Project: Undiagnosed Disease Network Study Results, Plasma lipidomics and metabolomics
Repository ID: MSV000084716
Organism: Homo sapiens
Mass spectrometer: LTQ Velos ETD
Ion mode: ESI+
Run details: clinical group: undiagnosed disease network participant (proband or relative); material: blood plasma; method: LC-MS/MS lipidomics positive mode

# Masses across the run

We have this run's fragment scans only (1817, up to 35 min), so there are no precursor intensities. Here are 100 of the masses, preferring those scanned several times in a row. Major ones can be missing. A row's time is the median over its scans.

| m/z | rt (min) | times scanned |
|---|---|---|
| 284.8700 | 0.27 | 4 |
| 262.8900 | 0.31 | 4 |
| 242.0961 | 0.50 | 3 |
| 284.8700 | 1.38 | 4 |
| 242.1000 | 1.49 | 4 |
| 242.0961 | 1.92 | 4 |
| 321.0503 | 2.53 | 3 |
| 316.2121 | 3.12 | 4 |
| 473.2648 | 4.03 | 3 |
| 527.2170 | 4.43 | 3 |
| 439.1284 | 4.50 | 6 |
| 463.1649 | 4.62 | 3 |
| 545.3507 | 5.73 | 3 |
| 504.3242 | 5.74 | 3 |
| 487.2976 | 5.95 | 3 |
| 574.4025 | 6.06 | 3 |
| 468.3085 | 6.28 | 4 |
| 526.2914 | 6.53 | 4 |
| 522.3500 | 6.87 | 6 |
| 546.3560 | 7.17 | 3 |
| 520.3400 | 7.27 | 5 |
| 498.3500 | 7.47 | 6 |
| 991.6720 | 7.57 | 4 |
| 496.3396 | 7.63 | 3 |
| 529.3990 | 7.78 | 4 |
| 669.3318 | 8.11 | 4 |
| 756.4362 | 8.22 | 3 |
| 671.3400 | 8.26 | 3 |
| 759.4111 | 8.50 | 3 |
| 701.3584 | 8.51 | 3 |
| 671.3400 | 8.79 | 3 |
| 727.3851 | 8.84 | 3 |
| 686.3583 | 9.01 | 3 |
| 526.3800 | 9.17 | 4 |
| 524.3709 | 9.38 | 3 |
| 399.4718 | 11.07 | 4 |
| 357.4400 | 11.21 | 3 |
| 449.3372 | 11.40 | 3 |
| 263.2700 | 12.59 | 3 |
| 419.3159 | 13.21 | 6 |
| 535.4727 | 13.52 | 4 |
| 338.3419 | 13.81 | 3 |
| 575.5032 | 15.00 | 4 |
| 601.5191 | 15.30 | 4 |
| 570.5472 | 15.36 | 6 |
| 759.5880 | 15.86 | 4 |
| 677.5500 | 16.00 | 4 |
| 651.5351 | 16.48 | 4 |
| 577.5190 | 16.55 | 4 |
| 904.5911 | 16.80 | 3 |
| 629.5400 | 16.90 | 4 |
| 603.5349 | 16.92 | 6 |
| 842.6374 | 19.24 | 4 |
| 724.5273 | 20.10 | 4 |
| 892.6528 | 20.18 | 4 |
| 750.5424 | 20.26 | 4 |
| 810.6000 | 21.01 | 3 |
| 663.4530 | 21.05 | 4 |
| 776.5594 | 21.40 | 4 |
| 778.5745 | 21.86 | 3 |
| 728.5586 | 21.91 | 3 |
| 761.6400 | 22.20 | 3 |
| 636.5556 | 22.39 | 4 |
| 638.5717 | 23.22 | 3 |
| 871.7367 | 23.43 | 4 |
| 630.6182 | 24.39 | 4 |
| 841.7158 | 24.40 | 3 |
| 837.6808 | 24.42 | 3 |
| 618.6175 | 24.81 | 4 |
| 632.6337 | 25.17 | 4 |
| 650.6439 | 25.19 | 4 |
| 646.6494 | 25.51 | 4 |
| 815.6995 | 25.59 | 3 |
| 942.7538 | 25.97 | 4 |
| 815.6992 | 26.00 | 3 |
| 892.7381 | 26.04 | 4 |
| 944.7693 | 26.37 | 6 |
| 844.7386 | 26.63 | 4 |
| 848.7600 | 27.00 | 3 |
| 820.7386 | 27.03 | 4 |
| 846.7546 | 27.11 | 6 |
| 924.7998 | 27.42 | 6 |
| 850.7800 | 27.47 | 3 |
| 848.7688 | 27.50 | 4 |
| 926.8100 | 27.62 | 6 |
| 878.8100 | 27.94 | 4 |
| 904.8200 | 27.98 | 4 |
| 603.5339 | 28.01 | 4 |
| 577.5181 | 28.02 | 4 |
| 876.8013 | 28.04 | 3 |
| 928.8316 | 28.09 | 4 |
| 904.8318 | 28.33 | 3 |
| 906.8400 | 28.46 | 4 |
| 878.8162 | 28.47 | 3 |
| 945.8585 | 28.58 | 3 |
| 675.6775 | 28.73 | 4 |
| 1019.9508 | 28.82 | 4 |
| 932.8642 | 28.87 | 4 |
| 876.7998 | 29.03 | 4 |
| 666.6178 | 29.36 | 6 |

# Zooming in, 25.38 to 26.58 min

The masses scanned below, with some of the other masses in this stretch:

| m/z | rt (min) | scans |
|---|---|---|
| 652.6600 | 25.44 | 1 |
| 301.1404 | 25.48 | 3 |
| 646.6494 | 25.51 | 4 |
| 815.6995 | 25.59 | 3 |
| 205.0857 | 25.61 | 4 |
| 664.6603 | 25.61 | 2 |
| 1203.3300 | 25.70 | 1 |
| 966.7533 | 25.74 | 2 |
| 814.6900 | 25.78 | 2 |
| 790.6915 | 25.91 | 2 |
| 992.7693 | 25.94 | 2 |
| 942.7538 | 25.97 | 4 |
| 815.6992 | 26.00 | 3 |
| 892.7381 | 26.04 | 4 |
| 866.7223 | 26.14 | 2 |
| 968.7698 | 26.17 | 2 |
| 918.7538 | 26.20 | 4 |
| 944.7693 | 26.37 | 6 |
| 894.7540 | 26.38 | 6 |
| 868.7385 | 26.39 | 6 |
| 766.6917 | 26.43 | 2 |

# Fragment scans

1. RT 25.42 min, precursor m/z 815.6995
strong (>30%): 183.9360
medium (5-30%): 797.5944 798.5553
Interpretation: Tentative composition C47H96N2O6P+. A better scan would help confirm this. Some main peaks are unassigned, so the spectrum may be mixed.

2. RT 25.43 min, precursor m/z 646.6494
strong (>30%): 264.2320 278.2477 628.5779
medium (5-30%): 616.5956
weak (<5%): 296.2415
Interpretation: Tentative composition C43H84NO2+. Some main peaks are unassigned, so the spectrum may be mixed.

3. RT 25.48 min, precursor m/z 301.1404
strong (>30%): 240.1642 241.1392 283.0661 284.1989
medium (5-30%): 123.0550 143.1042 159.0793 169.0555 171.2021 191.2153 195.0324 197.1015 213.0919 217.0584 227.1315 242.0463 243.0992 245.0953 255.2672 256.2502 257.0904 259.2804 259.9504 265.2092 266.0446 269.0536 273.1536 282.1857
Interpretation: Tentative composition C16H22NaO4+. A better scan would help confirm this. Some main peaks are unassigned, so the spectrum may be mixed.

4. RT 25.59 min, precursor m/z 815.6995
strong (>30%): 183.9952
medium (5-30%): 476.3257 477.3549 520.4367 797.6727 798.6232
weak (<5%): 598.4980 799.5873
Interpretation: Tentative composition C47H96N2O6P+. A better scan would help confirm this.

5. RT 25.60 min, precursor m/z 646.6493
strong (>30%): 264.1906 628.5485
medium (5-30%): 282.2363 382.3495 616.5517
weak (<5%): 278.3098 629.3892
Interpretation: The ion is C43H84NO2+. A better scan would help confirm this. Some main peaks are unassigned, so the spectrum may be mixed.

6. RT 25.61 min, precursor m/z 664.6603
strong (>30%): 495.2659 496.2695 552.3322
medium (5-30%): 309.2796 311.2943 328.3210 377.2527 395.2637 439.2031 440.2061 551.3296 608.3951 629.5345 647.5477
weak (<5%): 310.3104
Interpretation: Tentative composition C43H86NO3+. Some main peaks are unassigned, so the spectrum may be mixed.

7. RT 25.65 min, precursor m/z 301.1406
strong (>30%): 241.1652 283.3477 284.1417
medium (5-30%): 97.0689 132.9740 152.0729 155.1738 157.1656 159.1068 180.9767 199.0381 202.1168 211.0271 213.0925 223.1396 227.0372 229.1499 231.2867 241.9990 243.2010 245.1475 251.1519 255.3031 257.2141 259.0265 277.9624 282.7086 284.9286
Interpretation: Tentative composition C16H22NaO4+. A better scan would help confirm this. Some main peaks are unassigned, so the spectrum may be mixed.

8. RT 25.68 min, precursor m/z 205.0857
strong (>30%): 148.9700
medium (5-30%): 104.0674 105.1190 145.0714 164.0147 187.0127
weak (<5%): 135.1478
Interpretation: Tentative composition C12H13O3+. A better scan would help confirm this. Some main peaks are unassigned, so the spectrum may be mixed.

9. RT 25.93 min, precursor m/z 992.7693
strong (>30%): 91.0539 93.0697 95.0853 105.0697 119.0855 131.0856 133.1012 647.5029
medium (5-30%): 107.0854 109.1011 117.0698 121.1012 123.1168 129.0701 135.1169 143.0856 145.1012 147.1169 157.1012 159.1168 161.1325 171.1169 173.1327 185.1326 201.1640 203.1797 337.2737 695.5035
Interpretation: Level 3: TG 62:14 | C65H98O6 | [M+NH4]+. Only the total of carbons and double bonds is known.
Fragment ions:
- 695.5035: C47H67O4+
- 647.5029: C43H67O4+
- 337.2737: C21H37O3+
- 203.1797: C15H23+
- 201.1640: C15H21+
- 185.1326: C14H17+
- 173.1327: C13H17+
- 171.1169: C13H15+
- 161.1325: C12H17+
- 159.1168: C12H15+
- 157.1012: C12H13+
- 147.1169: C11H15+
- 145.1012: C11H13+
- 143.0856: C11H11+
- 135.1169: C10H15+
- 133.1012: C10H13+
- 131.0856: C10H11+
- 129.0701: C10H9+
- 123.1168: C9H15+
- 121.1012: C9H13+
- 119.0855: C9H11+
- 117.0698: C9H9+
- 109.1011: C8H13+
- 107.0854: C8H11+
- 105.0697: C8H9+
- 95.0853: C7H11+
- 93.0697: C7H9+
- 91.0539: C7H7+

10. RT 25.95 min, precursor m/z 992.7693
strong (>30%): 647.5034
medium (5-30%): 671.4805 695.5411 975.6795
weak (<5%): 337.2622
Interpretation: Tentative composition C65H102NO6+.
Fragment ions:
- 695.5411: C48H71O3+
- 647.5034: C43H67O4+

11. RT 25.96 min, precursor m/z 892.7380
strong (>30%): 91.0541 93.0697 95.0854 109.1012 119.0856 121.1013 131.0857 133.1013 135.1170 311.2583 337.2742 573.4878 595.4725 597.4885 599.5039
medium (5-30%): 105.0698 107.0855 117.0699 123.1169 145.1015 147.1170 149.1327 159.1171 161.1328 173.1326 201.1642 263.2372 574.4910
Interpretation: [M+NH4]+ of TG 54:8, C57H94O6 (rule-based lipid annotation).
Fragment ions:
- 599.5039: C39H67O4+
- 597.4885: C39H65O4+
- 595.4725: C39H63O4+
- 573.4878: C37H65O4+
- 337.2742: C21H37O3+
- 311.2583: C19H35O3+
- 263.2372: C18H31O+
- 201.1642: C15H21+
- 173.1326: C13H17+
- 161.1328: C12H17+
- 159.1171: C12H15+
- 149.1327: C11H17+
- 147.1170: C11H15+
- 145.1015: C11H13+
- 135.1170: C10H15+
- 133.1013: C10H13+
- 131.0857: C10H11+
- 123.1169: C9H15+
- 121.1013: C9H13+
- 119.0856: C9H11+
- 117.0699: C9H9+
- 109.1012: C8H13+
- 107.0855: C8H11+
- 105.0698: C8H9+
- 95.0854: C7H11+
- 93.0697: C7H9+
- 91.0541: C7H7+

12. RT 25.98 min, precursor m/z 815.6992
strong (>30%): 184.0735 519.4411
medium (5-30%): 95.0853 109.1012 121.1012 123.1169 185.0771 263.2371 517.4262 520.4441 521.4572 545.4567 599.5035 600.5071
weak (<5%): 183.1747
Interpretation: Fragments are those of a sphingomyelin. Mass fits SM 42:1;O2, C47H95N2O6P, as [M+H]+.
Fragment ions:
- 263.2371: C18H31O+
- 184.0735: C5H15NO4P+
- 183.1747: C12H23O+
- 123.1169: C9H15+
- 121.1012: C9H13+
- 109.1012: C8H13+
- 95.0853: C7H11+

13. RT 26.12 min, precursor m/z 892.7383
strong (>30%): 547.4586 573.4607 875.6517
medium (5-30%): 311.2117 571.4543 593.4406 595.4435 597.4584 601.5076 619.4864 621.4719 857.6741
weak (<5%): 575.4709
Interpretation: Tentative composition C57H98NO6+.

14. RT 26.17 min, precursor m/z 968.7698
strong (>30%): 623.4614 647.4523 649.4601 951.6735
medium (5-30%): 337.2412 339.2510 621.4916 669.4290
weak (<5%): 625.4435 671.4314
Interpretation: Tentative composition C63H102NO6+.

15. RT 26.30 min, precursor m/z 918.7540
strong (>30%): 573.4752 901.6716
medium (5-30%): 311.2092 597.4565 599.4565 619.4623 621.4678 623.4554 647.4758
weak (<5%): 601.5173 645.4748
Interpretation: The ion is C59H100NO6+. Likely class: Glycerolipids. A better scan would help confirm this.
Fragment ions:
- 601.5173: C39H69O4+
- 599.4565: C37H61NO5+•
- 573.4752: C36H63NO4+•

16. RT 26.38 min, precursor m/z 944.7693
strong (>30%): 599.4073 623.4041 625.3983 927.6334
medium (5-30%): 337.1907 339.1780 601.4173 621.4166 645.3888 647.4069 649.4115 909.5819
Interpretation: Tentative composition C61H102NO6+. Some main peaks are unassigned, so the spectrum may be mixed.

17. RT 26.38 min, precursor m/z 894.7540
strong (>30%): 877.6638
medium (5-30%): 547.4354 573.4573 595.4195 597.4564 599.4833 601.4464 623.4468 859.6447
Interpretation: Tentative composition C57H100NO6+. Some main peaks are unassigned, so the spectrum may be mixed.

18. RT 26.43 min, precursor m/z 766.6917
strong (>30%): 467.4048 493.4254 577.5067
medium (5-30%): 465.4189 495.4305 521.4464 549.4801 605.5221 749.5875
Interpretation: The ion is C47H92NO6+.
Fragment ions:
- 577.5067: C36H67NO4+•
- 493.4254: C31H57O4+

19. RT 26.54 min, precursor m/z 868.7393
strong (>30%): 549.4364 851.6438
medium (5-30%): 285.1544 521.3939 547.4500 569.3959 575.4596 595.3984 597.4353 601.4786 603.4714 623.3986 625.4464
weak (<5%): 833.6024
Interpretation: Tentative composition C55H98NO6+.

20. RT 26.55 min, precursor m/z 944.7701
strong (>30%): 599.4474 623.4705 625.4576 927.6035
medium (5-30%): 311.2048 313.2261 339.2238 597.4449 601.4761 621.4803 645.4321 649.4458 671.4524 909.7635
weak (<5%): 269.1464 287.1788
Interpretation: Tentative composition C61H102NO6+.

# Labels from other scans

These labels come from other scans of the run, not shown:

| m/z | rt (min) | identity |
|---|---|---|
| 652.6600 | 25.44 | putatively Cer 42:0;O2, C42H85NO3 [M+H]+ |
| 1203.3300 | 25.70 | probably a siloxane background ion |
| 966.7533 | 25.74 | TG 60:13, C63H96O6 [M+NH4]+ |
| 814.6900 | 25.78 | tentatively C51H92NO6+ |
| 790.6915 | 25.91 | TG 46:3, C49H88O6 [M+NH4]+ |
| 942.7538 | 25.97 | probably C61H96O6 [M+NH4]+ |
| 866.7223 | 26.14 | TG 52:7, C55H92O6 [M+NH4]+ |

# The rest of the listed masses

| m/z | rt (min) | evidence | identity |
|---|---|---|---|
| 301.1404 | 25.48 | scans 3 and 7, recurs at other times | tentatively C16H22NaO4+ (the spectrum may be mixed) (perhaps background, or a peak's tail) |
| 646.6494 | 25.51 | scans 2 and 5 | tentatively C43H84NO2+ (the spectrum may be mixed) |
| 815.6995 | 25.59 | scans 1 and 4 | tentatively C47H96N2O6P+ (the spectrum may be mixed) |
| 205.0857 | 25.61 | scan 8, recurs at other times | tentatively C12H13O3+ (the spectrum may be mixed) (perhaps background, or a peak's tail) |
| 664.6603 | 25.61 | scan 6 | tentatively C43H86NO3+ (the spectrum may be mixed) |
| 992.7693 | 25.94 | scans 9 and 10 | TG 62:14, C65H98O6 [M+NH4]+ |
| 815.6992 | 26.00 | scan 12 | SM 42:1;O2, C47H95N2O6P [M+H]+ |
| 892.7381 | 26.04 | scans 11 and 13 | TG 54:8, C57H94O6 [M+NH4]+ |
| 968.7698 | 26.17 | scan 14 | tentatively C63H102NO6+ |
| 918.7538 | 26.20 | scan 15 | probably C59H100NO6+ |
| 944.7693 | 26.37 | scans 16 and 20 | tentatively C61H102NO6+ (the spectrum may be mixed) |
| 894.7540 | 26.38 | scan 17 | tentatively C57H100NO6+ (the spectrum may be mixed) |
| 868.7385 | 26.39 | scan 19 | tentatively C55H98NO6+ |
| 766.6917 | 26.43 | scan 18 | C47H92NO6+ |